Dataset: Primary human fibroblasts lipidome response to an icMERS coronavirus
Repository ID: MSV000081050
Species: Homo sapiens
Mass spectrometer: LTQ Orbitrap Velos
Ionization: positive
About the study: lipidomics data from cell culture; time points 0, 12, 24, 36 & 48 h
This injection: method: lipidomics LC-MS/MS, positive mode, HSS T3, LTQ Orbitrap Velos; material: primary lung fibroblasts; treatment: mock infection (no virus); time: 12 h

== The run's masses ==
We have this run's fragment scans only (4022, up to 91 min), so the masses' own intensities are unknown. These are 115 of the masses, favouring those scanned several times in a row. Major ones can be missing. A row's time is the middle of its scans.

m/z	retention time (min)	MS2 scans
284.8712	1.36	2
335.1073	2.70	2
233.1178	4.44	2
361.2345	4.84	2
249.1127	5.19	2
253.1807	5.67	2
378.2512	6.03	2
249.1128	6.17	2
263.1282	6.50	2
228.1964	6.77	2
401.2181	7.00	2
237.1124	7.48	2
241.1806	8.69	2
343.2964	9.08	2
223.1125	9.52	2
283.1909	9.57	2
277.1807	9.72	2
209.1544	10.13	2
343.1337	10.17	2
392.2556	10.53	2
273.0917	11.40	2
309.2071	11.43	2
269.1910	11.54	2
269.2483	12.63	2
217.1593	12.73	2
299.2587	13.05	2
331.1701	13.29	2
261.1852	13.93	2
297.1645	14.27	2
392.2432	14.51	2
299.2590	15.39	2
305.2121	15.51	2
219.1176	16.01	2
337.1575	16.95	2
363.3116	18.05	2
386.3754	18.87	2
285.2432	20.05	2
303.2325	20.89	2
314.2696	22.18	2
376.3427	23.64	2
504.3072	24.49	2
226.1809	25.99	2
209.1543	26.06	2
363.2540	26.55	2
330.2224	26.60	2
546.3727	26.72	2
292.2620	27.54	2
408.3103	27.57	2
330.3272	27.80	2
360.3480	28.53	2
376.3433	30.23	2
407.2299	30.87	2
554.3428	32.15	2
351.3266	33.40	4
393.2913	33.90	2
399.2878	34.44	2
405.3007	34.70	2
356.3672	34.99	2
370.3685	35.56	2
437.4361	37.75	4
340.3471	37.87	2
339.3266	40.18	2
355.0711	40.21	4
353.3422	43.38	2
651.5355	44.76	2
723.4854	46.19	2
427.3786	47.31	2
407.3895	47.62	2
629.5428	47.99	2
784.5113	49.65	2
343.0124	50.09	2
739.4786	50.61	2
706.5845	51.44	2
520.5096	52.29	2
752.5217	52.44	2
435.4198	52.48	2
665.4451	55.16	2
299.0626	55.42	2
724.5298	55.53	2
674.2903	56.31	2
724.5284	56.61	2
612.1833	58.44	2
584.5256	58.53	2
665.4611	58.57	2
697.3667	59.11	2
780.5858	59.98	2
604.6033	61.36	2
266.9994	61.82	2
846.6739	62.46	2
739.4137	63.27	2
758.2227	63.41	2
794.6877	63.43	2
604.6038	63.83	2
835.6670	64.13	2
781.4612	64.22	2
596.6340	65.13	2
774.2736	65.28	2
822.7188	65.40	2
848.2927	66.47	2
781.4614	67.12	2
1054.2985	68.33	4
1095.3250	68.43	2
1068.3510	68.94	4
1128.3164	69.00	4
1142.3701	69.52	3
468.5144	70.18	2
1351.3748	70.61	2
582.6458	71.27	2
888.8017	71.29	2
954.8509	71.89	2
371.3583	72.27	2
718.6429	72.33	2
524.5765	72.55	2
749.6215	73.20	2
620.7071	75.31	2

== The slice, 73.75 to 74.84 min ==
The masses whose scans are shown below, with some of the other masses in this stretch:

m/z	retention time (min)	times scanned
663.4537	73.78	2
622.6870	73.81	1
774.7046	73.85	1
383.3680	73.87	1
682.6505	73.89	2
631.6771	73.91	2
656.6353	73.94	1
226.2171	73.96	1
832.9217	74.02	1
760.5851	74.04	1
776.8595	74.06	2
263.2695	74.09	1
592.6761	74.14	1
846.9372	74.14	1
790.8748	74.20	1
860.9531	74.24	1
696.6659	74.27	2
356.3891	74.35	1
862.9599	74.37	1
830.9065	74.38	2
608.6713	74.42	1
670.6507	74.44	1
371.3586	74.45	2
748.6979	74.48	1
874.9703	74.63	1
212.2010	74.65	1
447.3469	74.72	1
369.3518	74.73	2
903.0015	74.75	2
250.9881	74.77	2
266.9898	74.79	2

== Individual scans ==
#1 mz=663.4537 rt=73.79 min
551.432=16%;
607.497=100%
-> Ion formula C42H64O4P+; adduct and structure open. A better scan would help confirm this. Some main peaks are unassigned, so the spectrum may be mixed.

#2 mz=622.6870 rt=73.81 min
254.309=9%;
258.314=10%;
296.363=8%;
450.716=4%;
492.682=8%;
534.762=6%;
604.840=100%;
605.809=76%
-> Best ion formula, uncertain: C42H88NO+. A better scan would help confirm this.

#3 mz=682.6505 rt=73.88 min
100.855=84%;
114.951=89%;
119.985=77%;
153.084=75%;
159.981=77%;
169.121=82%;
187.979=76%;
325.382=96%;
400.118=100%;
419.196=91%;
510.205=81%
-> Best ion formula, uncertain: C46H84NO2+. A better scan would help confirm this.

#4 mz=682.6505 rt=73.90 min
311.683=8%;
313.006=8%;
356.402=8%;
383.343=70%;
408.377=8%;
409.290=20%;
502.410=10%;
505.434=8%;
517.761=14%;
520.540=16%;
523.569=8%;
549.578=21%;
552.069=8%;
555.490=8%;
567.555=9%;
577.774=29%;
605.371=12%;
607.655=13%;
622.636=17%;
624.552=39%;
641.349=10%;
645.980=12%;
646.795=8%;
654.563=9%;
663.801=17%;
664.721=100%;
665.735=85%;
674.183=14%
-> Best ion formula, uncertain: C46H84NO2+. A better scan would help confirm this.

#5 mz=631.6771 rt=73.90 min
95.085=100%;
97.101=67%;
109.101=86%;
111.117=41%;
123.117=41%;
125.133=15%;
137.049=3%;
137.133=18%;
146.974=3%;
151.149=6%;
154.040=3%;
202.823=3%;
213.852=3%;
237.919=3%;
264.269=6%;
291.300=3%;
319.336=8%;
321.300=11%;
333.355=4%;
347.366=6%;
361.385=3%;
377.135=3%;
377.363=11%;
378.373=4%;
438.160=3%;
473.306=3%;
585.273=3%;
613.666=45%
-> Ion C44H87O+, likely [M+H]+ of C44H86O; structure open.
Structure candidates for C44H86O [M+H]+, most likely first: CCCCCCCCC=CCCCCCCCCCCCCC(O)CCCCCCCCCCCC=CCCCCCCCC (in silico) (8%) | CCCCCCCCC=CCCCCCCCCCCCCCC(=O)CCCCCCCCCCCCCCCCCCCC (in silico) (3%) | something else (89%)
Fragment ions: 95.085: C7H11+ | 97.101: C7H13+ | 109.101: C8H13+ | 111.117: C8H15+ | 123.117: C9H15+ | 125.133: C9H17+ | 137.133: C10H17+ | 151.149: C11H19+ | 319.336: C23H43+ | 347.366: C25H47+ | 613.666: C44H85+ loss of H2O

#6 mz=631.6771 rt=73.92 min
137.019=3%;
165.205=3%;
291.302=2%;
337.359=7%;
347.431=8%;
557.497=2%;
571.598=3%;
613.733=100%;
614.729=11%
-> Ion formula C44H87O+; adduct and structure open. A better scan would help confirm this. Some main peaks are unassigned, so the spectrum may be mixed.

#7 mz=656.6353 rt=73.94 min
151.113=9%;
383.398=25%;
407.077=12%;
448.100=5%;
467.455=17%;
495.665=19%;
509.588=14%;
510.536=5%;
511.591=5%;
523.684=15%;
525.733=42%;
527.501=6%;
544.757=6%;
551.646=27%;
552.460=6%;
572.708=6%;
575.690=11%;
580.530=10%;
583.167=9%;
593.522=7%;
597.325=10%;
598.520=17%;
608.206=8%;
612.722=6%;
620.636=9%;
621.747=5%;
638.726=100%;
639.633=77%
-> Reads as inorganic or metal-containing ion.

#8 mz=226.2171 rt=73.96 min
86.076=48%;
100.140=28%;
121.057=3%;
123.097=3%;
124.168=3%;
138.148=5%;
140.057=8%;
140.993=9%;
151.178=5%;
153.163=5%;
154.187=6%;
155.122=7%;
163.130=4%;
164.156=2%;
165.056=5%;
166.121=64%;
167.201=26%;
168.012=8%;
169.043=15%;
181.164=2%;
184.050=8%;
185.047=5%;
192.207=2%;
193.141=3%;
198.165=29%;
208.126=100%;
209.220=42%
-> Best ion formula, uncertain: C14H28NO+. A better scan would help confirm this. Some main peaks are unassigned, so the spectrum may be mixed.

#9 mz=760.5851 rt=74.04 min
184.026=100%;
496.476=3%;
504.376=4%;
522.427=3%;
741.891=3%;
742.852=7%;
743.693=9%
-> Ion formula C42H83NO8P+; adduct and structure open. A better scan would help confirm this.

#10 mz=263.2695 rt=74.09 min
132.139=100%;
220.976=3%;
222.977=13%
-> Best ion formula, uncertain: C14H35N2O2+.
Fragment ions: 132.139: C7H18NO+

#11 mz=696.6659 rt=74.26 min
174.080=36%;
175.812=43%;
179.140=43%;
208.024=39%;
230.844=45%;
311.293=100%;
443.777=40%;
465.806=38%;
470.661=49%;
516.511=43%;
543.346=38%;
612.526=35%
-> Best ion formula, uncertain: C47H86NO2+. A better scan would help confirm this.

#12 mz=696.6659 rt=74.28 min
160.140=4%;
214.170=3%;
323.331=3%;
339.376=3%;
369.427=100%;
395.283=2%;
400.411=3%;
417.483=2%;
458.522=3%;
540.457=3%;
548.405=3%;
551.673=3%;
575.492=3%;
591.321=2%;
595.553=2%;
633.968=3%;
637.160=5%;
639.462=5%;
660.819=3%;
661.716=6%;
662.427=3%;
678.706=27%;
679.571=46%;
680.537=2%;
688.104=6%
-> Best ion formula, uncertain: C47H86NO2+. Some main peaks are unassigned, so the spectrum may be mixed.

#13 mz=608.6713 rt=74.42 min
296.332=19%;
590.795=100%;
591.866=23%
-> Best ion formula, uncertain: C41H86NO+.

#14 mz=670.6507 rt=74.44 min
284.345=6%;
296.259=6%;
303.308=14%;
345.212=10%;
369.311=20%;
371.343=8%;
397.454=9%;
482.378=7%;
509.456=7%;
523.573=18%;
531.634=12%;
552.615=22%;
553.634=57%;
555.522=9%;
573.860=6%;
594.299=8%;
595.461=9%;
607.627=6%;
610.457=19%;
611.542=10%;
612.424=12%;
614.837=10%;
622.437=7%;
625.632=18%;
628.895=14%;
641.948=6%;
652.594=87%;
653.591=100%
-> Best ion formula, uncertain: C45H84NO2+. Some main peaks are unassigned, so the spectrum may be mixed.

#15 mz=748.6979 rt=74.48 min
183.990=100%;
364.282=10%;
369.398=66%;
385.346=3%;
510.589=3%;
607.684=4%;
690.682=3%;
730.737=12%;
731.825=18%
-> Best ion formula, uncertain: C51H90NO2+. Some main peaks are unassigned, so the spectrum may be mixed.

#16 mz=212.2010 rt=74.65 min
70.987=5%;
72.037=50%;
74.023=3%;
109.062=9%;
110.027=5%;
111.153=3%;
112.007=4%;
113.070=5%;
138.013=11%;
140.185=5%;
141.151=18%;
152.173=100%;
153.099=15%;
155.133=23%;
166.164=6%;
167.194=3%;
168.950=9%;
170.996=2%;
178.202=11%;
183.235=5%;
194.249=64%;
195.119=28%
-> Best ion formula, uncertain: C13H26NO+. Some main peaks are unassigned, so the spectrum may be mixed.

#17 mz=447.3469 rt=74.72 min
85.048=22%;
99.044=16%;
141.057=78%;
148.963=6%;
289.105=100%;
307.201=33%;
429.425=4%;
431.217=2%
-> Best ion formula, uncertain: C28H47O4+. A better scan would help confirm this. Some main peaks are unassigned, so the spectrum may be mixed.

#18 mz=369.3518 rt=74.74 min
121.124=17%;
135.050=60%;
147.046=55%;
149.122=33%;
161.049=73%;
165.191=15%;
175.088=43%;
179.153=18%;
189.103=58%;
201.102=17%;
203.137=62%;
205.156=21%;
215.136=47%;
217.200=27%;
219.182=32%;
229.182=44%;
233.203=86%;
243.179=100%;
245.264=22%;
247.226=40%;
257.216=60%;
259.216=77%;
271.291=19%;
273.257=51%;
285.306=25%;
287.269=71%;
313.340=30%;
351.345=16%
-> Ion formula C27H45+; adduct and structure open. A better scan would help confirm this. Some main peaks are unassigned, so the spectrum may be mixed.

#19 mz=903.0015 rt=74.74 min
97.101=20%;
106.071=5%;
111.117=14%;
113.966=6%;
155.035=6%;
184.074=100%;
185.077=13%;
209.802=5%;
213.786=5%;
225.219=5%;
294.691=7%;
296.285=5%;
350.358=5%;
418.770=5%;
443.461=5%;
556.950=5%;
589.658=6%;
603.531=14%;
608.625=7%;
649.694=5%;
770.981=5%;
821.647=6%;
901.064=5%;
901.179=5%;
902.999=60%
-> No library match. Formula: undetermined. Small ions: 111.117 C8H15+, 97.101 C7H13+.

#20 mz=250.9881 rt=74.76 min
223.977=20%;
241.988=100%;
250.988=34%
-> Reads as inorganic or metal-containing ion. A better scan would help confirm this.

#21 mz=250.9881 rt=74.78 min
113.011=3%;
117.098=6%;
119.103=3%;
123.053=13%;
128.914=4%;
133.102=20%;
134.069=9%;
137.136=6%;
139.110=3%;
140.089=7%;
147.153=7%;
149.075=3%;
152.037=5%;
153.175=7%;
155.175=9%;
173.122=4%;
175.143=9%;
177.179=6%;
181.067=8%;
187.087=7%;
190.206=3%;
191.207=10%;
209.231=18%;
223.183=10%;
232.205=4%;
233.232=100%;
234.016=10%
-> Reads as inorganic or metal-containing ion. A better scan would help confirm this.

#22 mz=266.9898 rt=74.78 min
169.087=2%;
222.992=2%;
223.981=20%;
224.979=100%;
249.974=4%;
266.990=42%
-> Reads as inorganic or metal-containing ion.

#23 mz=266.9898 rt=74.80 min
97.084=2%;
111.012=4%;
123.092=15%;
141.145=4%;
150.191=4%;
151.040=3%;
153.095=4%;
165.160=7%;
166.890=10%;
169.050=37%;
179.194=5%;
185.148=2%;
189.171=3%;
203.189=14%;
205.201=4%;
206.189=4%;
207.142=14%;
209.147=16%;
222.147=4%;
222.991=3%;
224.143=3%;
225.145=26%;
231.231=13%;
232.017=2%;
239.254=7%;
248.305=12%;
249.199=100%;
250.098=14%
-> Reads as inorganic or metal-containing ion. A better scan would help confirm this.

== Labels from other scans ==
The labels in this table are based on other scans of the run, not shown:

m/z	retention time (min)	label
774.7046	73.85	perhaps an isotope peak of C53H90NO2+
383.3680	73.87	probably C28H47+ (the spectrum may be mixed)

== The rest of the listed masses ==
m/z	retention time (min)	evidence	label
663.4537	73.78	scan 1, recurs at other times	probably C42H64O4P+ (the spectrum may be mixed) (perhaps background, or a peak's tail)
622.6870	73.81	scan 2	tentatively C42H88NO+
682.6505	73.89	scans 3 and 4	tentatively C46H84NO2+
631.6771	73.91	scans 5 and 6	probably C44H86O [M+H]+
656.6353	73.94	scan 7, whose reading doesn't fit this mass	unknown
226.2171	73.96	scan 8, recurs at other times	tentatively C14H28NO+ (the spectrum may be mixed) (perhaps background, or a peak's tail)
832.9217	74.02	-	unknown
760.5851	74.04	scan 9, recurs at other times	probably C42H83NO8P+ (perhaps background, or a peak's tail)
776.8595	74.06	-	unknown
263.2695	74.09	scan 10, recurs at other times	tentatively C14H35N2O2+ (perhaps background, or a peak's tail)
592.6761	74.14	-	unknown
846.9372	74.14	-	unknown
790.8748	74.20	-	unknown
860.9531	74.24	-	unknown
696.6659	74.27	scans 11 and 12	tentatively C47H86NO2+
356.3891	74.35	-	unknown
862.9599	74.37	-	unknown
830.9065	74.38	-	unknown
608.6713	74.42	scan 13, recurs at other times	tentatively C41H86NO+ (perhaps background, or a peak's tail)
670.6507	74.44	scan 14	tentatively C45H84NO2+ (the spectrum may be mixed)
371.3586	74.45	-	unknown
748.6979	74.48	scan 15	tentatively C51H90NO2+ (the spectrum may be mixed)
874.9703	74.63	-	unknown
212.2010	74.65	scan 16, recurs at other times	tentatively C13H26NO+ (the spectrum may be mixed) (perhaps background, or a peak's tail)
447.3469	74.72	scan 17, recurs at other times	tentatively C28H47O4+ (the spectrum may be mixed) (perhaps background, or a peak's tail)
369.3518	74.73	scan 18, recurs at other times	probably C27H45+ (the spectrum may be mixed) (perhaps background, or a peak's tail)
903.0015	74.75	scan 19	unknown
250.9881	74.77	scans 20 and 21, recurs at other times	probably an inorganic or metal-containing ion (perhaps background, or a peak's tail)
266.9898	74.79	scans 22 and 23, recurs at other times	probably an inorganic or metal-containing ion (perhaps background, or a peak's tail)